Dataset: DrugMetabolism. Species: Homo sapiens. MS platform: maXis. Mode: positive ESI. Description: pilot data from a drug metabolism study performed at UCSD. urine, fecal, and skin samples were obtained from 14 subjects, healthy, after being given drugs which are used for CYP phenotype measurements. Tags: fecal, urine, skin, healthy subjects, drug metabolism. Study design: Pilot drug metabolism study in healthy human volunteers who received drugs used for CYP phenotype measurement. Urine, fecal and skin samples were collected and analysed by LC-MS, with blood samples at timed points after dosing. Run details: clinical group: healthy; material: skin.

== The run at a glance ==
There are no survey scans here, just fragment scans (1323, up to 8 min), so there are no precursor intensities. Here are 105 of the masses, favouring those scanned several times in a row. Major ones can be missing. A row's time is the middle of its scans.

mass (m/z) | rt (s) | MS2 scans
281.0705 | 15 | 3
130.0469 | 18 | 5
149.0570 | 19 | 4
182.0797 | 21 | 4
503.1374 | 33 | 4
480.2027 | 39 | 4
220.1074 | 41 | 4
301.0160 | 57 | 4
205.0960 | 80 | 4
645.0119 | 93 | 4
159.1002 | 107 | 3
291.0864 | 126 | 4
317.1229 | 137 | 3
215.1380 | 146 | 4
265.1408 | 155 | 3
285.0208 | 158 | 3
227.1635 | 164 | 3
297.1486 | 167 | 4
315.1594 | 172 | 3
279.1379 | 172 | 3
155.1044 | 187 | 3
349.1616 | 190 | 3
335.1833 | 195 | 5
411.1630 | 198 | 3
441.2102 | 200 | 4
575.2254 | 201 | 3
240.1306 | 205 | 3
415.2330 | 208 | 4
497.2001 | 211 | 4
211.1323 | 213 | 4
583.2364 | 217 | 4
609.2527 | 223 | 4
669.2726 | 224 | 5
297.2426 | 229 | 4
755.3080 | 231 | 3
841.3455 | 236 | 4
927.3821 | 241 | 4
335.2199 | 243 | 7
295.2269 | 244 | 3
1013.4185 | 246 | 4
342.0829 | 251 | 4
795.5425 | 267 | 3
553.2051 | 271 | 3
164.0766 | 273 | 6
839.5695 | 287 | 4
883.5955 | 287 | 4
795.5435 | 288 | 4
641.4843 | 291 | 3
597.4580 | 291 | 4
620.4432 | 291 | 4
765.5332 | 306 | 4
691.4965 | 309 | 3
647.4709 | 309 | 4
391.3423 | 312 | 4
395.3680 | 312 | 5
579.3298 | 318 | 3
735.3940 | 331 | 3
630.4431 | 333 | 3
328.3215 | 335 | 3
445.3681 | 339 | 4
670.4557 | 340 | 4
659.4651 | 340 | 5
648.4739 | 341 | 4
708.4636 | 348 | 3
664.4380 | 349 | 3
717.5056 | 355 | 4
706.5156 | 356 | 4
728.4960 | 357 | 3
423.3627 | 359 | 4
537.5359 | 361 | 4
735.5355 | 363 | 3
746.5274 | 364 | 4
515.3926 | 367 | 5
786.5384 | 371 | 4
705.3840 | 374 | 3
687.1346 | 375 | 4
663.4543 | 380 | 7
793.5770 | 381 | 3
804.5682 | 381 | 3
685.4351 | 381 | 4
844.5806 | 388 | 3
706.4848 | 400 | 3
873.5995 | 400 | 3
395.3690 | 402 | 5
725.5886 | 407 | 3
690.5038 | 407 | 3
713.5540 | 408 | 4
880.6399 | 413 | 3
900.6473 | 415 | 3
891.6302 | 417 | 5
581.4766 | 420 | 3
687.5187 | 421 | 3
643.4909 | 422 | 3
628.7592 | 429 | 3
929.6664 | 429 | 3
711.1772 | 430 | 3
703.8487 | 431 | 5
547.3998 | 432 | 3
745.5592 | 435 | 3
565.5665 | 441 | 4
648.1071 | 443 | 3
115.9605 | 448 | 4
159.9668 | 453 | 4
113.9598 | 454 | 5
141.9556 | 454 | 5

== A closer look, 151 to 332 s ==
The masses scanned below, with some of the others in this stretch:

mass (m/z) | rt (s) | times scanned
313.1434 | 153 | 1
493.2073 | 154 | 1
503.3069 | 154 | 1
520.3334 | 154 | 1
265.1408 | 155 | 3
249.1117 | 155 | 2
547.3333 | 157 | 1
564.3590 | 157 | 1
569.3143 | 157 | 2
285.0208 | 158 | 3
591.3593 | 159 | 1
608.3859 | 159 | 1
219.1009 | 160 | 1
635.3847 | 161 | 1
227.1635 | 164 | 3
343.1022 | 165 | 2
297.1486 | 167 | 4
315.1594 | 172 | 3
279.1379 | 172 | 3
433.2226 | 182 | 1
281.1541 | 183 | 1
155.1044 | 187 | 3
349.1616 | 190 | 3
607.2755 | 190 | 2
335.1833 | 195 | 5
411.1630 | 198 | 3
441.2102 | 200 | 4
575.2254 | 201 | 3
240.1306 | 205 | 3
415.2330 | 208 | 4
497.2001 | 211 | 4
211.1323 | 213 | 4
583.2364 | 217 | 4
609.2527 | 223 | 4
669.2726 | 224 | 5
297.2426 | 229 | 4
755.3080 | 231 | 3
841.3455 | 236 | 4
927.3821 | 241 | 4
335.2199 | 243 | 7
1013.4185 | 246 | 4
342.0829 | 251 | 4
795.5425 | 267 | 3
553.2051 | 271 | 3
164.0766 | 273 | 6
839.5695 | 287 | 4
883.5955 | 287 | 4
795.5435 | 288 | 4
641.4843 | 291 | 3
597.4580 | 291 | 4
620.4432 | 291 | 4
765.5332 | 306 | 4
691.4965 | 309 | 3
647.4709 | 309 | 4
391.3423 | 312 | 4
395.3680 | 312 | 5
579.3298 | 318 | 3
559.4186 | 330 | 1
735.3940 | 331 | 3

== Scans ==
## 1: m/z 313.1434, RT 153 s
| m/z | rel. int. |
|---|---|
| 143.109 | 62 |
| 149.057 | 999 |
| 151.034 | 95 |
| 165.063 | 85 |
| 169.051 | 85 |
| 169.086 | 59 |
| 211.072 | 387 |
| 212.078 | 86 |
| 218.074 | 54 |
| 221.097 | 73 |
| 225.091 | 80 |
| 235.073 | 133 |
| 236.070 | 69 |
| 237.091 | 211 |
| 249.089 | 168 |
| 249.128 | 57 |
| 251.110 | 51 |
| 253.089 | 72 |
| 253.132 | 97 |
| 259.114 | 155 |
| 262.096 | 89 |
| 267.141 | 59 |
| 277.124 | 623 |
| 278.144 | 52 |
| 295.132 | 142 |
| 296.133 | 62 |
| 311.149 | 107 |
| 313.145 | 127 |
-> C19H21O4+; most likely C19H20O4 as [M+H]+. No structure assigned.
Peak assignments: 149.057 C9H9O2+ (loss of C10H12O2) | 169.086 C9H13O3+ (loss of C10H8O) | 211.072 C14H11O2+ (loss of C5H10O2) | 221.097 C16H13O+ (loss of C3H8O3) | 225.091 C15H13O2+ (loss of C4H8O2) | 235.073 C16H11O2+ | 237.091 C16H13O2+ (loss of C3H8O2) | 249.089 C17H13O2+ | 249.128 C18H17O+ (loss of CH2O2 + H2O) | 277.124 C19H17O2+ (loss of 2 H2O) | 295.132 C19H19O3+ (loss of H2O) | 313.145 C19H21O4+ precursor

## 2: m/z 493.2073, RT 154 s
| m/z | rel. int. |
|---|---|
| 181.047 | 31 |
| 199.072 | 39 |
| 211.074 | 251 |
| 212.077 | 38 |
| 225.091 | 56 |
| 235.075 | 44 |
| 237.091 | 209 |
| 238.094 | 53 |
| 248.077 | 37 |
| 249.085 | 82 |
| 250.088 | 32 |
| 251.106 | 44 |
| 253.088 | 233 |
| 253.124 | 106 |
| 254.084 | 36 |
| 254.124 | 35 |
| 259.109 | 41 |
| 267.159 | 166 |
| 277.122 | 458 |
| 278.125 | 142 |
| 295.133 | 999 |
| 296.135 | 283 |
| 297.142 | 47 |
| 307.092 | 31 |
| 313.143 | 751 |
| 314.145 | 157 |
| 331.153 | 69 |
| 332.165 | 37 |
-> C25H33O10+; most likely C25H32O10 as [M+H]+. No structure assigned.
Peak assignments: 211.074 C14H11O2+ | 225.091 C15H13O2+ | 235.075 C16H11O2+ | 237.091 C16H13O2+ | 251.106 C17H15O2+ | 259.109 C19H15O+ | 267.159 C15H23O4+ | 295.133 C19H19O3+ (loss of C6H14O7) | 313.143 C19H21O4+ (loss of C6H12O6) | 331.153 C19H23O5+ (loss of C6H10O5)

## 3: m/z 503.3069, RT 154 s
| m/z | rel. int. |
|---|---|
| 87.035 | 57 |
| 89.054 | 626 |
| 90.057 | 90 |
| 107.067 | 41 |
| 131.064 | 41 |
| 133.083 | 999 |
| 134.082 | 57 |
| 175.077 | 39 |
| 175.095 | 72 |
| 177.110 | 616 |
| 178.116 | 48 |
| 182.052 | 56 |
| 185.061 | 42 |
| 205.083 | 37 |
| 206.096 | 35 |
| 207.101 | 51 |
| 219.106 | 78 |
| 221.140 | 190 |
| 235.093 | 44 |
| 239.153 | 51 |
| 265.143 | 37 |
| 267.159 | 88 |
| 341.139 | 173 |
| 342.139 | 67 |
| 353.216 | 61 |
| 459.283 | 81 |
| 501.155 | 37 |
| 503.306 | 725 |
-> The ion is C22H47O12+. A better scan would help confirm this. Much of the strong signal is not assigned to this ion.

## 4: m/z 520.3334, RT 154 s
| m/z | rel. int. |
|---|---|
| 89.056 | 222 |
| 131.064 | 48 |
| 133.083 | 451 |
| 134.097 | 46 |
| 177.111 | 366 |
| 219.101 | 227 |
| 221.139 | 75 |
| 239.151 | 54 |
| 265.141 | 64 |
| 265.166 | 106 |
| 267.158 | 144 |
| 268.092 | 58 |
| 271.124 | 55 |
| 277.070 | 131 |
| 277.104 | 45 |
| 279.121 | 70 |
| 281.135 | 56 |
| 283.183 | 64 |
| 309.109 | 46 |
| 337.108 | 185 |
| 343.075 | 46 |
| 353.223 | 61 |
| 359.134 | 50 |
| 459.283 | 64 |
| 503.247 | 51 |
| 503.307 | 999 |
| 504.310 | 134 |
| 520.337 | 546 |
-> Precursor loses NH3 to 503.307. Ranked ion formulas (unconfirmed): C28H46N3O6+, score 0.16.

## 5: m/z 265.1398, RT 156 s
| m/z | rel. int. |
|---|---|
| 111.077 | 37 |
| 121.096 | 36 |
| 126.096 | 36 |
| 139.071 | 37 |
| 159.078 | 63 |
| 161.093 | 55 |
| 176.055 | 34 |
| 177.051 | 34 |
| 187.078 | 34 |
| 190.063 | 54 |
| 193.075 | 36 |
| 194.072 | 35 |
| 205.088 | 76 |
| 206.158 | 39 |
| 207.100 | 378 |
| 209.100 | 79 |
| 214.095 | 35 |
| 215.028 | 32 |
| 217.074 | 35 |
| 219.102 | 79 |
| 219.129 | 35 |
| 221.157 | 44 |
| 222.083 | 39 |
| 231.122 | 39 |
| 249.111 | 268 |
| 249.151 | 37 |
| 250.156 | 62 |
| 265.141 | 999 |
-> Ion formula probably C13H22NaO4+. A better scan would help confirm this.

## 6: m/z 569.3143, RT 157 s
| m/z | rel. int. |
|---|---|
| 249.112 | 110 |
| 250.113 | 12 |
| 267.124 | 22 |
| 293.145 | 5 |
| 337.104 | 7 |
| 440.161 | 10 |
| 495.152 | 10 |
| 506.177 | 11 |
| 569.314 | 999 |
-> [M+Na]+ of C24H50O13; best candidate, uncertain: dodecaethylene glycol, OCCOCCOCCOCCOCCOCCOCCOCCOCCOCCOCCOCCO. Class: Organooxygen compounds. This ion alone may not settle the call.
Peak assignments: 249.112 C14H17O4+ | 267.124 C14H19O5+ | 569.314 C24H50NaO13+ precursor

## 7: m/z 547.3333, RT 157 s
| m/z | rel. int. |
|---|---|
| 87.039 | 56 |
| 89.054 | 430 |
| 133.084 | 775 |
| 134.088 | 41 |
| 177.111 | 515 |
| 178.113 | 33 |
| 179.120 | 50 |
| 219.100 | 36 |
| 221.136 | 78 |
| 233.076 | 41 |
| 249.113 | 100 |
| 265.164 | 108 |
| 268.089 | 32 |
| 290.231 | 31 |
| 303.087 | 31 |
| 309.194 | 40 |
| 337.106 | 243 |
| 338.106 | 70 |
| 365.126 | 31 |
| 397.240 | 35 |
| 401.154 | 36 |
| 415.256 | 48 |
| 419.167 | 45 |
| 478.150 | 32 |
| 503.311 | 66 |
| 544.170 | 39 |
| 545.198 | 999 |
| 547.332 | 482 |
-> Comes out with scan 6, and the two masses fit one molecule, C24H50O13, as [M+Na]+ there and [M+H]+ here. That would make the ion C24H51O13+.

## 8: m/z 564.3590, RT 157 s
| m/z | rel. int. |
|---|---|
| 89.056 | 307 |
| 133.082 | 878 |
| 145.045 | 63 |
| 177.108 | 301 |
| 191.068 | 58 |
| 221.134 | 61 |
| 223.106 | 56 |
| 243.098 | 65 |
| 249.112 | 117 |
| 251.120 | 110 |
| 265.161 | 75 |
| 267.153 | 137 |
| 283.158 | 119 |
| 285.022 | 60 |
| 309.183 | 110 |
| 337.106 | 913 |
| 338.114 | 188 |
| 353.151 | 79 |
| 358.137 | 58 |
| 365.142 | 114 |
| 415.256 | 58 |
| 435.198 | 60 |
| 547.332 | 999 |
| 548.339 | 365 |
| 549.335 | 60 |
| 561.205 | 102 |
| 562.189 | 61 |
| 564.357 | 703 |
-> Appears at about the same time as scan 6, and the two masses fit one molecule, C24H50O13, as [M+Na]+ there and [M+NH4]+ here. [M+NH4]+ of C24H50O13, probably dodecaethylene glycol, OCCOCCOCCOCCOCCOCCOCCOCCOCCOCCOCCOCCO. Much of the strong signal is not assigned to this ion.

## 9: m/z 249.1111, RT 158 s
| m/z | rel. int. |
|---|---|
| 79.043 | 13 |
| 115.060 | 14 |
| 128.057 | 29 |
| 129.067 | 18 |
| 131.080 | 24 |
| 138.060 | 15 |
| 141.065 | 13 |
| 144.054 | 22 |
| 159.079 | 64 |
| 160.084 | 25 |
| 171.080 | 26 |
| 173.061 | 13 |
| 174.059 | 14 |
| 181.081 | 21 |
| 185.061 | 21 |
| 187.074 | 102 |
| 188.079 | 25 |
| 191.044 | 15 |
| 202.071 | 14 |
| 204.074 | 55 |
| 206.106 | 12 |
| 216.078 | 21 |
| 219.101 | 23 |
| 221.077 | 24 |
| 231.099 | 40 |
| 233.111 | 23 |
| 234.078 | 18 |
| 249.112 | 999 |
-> Ion formula probably C14H17O4+.

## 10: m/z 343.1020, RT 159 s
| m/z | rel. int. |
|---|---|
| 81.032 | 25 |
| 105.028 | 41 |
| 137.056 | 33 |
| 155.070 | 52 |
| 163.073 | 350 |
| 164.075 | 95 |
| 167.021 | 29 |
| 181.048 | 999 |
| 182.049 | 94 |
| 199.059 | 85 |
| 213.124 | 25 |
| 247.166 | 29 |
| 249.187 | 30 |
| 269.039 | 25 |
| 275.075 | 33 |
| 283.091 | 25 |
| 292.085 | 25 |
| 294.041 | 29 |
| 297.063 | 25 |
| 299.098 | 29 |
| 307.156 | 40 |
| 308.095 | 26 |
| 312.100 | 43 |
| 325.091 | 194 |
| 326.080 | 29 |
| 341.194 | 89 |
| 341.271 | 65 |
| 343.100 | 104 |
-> The ion is C15H19O9+. A better scan would help confirm this.
Peak assignments: 155.070 C8H11O3+ (loss of C7H8O6) | 163.073 C10H11O2+ (loss of C5H8O7) | 181.048 C9H9O4+ (loss of C6H10O5) | 199.059 C9H11O5+ (loss of C6H8O4) | 325.091 C15H17O8+ (loss of H2O) | 343.100 C15H19O9+ precursor
Structure candidates for C15H20O10 [M+H-H2O]+, most likely first: 0.25 COc1cc(C(=O)OCC2OC(O)C(O)C(O)C2O)cc(OC)c1O | 0.05 Benzoic acid + 1O, 2MeO, O-Hex, COc1cc(C(=O)OC2OC(CO)C(O)C(O)C2O)cc(OC)c1O | 0.70 none of these

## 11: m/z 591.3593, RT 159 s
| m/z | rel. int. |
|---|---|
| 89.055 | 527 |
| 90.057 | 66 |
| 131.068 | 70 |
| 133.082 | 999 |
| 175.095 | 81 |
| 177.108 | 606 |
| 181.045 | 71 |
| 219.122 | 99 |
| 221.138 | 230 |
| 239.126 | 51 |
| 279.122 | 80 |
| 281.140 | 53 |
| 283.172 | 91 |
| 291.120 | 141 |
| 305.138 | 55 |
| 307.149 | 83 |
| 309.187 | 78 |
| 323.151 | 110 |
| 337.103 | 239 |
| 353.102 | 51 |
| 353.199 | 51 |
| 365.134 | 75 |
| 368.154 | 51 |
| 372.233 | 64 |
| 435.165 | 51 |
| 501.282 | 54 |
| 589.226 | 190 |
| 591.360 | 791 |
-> Ion formula probably C26H55O14+. Much of the strong signal is not assigned to this ion.

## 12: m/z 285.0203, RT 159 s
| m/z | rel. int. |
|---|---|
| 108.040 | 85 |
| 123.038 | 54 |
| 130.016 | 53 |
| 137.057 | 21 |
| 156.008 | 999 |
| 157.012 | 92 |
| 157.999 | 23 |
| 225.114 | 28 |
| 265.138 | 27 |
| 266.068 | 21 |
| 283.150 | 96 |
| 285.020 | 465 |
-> [M+H]+ of C10H9ClN4O2S, probably Sulfachloropyridazine, Nc1ccc(S(=O)(=O)Nc2ccc(Cl)nn2)cc1. Class: Benzene and substituted derivatives.
Peak assignments: 130.016 C4H5ClN3+ (*Nc1ccc(Cl)nn1) | 285.020 C10H10ClN4O2S+ precursor
Structure candidates for C10H9ClN4O2S [M+H]+, most likely first: 0.76 Sulfachloropyridazine, Nc1ccc(S(=O)(=O)Nc2ccc(Cl)nn2)cc1 | 0.15 Sulfaclozine, Nc1ccc(S(=O)(=O)Nc2cncc(Cl)n2)cc1 | 0.09 none of these

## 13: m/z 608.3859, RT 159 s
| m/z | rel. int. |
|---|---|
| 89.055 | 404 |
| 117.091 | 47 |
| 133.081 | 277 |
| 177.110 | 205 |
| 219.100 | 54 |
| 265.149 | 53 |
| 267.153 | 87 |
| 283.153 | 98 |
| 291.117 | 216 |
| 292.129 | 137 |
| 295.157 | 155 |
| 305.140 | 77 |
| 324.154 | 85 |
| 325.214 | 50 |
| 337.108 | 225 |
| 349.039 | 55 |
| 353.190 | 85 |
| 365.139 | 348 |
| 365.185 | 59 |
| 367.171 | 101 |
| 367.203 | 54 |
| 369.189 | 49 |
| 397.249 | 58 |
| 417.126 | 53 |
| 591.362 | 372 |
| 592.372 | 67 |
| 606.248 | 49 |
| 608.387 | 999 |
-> Ion formula probably C26H58NO14+. A better scan would help confirm this.

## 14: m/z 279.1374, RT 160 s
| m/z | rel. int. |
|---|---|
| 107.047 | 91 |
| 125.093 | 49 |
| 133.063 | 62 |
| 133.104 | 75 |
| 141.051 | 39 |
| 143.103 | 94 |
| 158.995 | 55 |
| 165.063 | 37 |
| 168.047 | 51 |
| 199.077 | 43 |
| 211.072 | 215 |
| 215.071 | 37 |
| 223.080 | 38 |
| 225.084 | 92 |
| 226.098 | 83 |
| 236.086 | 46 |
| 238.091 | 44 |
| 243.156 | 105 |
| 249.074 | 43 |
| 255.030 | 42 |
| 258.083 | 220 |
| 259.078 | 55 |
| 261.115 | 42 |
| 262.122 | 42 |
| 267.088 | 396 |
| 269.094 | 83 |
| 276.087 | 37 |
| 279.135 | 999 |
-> The ion is C19H19O2+. A better scan would help confirm this.

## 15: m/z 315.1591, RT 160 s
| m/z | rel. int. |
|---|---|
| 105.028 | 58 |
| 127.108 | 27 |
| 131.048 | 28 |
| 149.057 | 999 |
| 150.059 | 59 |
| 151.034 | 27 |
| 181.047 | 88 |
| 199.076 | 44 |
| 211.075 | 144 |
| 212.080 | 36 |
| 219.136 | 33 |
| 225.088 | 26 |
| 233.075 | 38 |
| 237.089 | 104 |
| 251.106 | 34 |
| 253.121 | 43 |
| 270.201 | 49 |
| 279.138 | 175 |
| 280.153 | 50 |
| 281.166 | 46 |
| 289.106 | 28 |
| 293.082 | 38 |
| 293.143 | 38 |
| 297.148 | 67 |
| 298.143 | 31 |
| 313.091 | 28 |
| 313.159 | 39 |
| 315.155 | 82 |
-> Ion formula probably C19H23O4+. Much of the strong signal is not assigned to this ion.

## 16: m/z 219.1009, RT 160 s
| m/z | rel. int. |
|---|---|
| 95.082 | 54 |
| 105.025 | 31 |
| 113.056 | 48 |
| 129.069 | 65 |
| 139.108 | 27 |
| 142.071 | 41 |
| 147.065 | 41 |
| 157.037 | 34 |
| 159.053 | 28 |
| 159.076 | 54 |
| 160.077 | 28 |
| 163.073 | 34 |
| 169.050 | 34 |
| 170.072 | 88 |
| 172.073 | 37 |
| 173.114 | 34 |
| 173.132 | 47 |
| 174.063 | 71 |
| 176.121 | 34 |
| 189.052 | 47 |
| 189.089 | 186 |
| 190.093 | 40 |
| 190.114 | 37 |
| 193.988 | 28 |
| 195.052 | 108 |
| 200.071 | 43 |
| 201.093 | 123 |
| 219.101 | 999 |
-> Ion formula probably C13H15O3+.

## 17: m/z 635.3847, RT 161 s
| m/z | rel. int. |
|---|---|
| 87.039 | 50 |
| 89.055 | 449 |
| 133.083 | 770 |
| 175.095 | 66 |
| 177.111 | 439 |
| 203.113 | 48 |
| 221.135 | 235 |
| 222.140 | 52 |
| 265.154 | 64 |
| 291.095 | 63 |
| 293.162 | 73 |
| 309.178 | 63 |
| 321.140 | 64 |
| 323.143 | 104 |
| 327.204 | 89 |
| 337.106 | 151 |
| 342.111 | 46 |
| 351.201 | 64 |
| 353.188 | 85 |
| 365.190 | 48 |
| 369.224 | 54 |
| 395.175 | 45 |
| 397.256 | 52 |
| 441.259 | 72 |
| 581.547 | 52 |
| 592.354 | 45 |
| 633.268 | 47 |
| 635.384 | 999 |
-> The ion is C28H59O15+. A better scan would help confirm this.

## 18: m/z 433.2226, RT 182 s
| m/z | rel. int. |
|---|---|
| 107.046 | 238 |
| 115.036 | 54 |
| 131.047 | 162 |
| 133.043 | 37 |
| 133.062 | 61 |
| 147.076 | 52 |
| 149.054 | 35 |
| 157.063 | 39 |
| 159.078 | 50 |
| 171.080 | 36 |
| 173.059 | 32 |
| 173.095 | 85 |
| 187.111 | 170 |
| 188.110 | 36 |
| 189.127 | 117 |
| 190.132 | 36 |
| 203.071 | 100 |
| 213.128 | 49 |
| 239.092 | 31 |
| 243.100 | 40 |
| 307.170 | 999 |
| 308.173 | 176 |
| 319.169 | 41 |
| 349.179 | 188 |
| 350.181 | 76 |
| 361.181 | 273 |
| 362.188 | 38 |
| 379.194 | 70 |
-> C24H33O7+; most likely C24H32O7 as [M+H]+. No structure assigned.
Peak assignments: 131.047 C9H7O+ | 173.095 C12H13O+ | 187.111 C13H15O+ | 189.127 C13H17O+ | 203.071 C12H11O3+ | 213.128 C15H17O+ | 307.170 C21H23O2+ | 319.169 C22H23O2+ | 349.179 C23H25O3+ | 361.181 C24H25O3+

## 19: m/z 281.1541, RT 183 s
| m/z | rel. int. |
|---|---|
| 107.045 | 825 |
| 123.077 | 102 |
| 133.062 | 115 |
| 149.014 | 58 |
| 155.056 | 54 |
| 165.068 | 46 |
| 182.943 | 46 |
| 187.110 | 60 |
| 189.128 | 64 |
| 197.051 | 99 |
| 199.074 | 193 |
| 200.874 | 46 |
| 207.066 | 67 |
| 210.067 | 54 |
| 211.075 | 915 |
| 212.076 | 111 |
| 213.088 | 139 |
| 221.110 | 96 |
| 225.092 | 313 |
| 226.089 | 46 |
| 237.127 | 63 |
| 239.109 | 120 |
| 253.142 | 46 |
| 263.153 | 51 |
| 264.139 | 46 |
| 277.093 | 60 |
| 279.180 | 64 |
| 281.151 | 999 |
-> The ion is C19H21O2+.
Peak assignments: 165.068 C13H9+ (loss of C6H12O2) | 187.110 C13H15O+ (loss of C6H6O) | 189.128 C13H17O+ (loss of C6H4O) | 199.074 C13H11O2+ (loss of C6H10) | 211.075 C14H11O2+ (loss of C5H10) | 213.088 C14H13O2+ (loss of C5H8) | 225.092 C15H13O2+ (loss of C4H8) | 237.127 C17H17O+ (loss of C2H4O) | 281.151 C19H21O2+ precursor
Structure candidates for C19H20O2 [M+H]+, most likely first: 0.25 4-O-Methylhonokiol, C=CCc1ccc(O)c(-c2ccc(OC)c(CC=C)c2)c1 | 0.75 none of these

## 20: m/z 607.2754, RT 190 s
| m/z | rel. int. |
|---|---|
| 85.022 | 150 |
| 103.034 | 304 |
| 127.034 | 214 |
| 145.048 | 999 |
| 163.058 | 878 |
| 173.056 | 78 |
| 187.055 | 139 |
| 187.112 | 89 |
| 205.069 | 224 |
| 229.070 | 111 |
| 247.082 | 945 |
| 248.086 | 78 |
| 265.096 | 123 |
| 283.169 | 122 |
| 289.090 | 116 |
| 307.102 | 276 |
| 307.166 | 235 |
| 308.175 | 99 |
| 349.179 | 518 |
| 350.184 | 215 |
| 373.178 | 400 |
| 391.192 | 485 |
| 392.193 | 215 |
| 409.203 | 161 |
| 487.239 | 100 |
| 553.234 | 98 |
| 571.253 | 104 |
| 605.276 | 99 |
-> C31H43O12+; most likely C31H42O12 as [M+H]+. No structure assigned.
Peak assignments: 145.048 C6H9O4+ | 163.058 C6H11O5+ | 187.112 C13H15O+ | 205.069 C8H13O6+ | 229.070 C10H13O6+ | 247.082 C10H15O7+ | 283.169 C19H23O2+ | 289.090 C12H17O8+ | 307.102 C12H19O9+ | 307.166 C21H23O2+ | 349.179 C23H25O3+ | 391.192 C18H31O9+ | 571.253 C31H39O10+ (loss of 2 H2O)

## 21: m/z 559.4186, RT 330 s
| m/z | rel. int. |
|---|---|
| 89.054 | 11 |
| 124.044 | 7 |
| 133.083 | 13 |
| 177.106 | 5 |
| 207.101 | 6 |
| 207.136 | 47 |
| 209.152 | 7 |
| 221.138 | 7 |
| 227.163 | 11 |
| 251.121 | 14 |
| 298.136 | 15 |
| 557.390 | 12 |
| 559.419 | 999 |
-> C29H60NaO8+; most likely C29H60O8 as [M+Na]+. No structure assigned. Class: Organooxygen compounds. This ion alone may not settle the call.
Peak assignments: 207.101 C12H15O3+ | 559.419 C29H60NaO8+ precursor

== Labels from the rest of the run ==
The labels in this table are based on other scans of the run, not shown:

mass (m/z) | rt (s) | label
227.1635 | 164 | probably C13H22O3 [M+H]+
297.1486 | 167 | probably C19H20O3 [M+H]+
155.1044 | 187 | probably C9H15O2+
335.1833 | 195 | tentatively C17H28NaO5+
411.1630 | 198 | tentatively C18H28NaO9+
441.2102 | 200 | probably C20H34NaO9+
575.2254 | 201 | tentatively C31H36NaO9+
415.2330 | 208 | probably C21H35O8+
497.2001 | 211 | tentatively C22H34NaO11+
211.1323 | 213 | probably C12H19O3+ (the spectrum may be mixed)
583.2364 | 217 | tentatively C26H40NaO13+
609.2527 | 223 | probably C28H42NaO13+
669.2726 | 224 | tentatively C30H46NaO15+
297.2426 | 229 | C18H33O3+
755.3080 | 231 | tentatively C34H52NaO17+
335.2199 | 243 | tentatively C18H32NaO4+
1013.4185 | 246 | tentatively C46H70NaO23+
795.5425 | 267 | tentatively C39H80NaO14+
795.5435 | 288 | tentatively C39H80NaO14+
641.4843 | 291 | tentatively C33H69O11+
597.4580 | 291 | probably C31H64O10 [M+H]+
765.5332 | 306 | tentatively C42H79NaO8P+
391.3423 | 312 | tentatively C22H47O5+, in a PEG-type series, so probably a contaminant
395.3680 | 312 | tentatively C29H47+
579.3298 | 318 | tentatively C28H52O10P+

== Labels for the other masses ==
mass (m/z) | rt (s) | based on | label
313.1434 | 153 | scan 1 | probably C19H20O4 [M+H]+
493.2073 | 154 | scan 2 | probably C25H32O10 [M+H]+
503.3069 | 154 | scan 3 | probably C22H47O12+ (the spectrum may be mixed), in a PEG-type series, so probably a contaminant
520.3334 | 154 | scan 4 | unlabelled
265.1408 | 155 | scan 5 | tentatively C13H22NaO4+
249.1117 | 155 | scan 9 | tentatively C14H17O4+
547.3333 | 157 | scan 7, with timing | probably [M+H]+ of the molecule that gives 564.3590 (likely dodecaethylene glycol), usually a lab contaminant
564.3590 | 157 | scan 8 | likely dodecaethylene glycol, C24H50O13 [M+NH4]+ (the spectrum may be mixed), usually a lab contaminant
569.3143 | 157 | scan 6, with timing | probably [M+Na]+ of the molecule that gives 564.3590 (likely dodecaethylene glycol), usually a lab contaminant
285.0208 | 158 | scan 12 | likely Sulfachloropyridazine, C10H9ClN4O2S [M+H]+, often an added standard
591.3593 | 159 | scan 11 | tentatively C26H55O14+ (the spectrum may be mixed), in a PEG-type series, so probably a contaminant
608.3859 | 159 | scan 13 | tentatively C26H58NO14+
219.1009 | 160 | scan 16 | tentatively C13H15O3+
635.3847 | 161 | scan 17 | probably C28H59O15+, in a PEG-type series, so probably a contaminant
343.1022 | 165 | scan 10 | probably C15H19O9+
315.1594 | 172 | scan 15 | tentatively C19H23O4+ (the spectrum may be mixed)
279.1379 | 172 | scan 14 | probably C19H19O2+
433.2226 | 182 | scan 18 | probably C24H32O7 [M+H]+
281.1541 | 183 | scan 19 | C19H21O2+
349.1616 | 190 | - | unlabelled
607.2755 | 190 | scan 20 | probably C31H42O12 [M+H]+
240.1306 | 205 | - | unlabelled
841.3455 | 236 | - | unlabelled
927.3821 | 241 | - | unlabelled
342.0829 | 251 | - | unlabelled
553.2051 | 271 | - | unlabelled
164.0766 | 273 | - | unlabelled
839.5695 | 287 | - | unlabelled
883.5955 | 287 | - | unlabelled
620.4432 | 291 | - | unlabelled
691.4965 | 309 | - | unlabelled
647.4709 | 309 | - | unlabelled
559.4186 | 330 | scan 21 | probably C29H60O8 [M+Na]+
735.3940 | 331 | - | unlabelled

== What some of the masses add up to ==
- At 157 s, 3 masses probably come from one molecule, likely dodecaethylene glycol (C24H50O13), usually a lab contaminant: 564.3590 [M+NH4]+, 547.3333 [M+H]+ and 569.3143 [M+Na]+.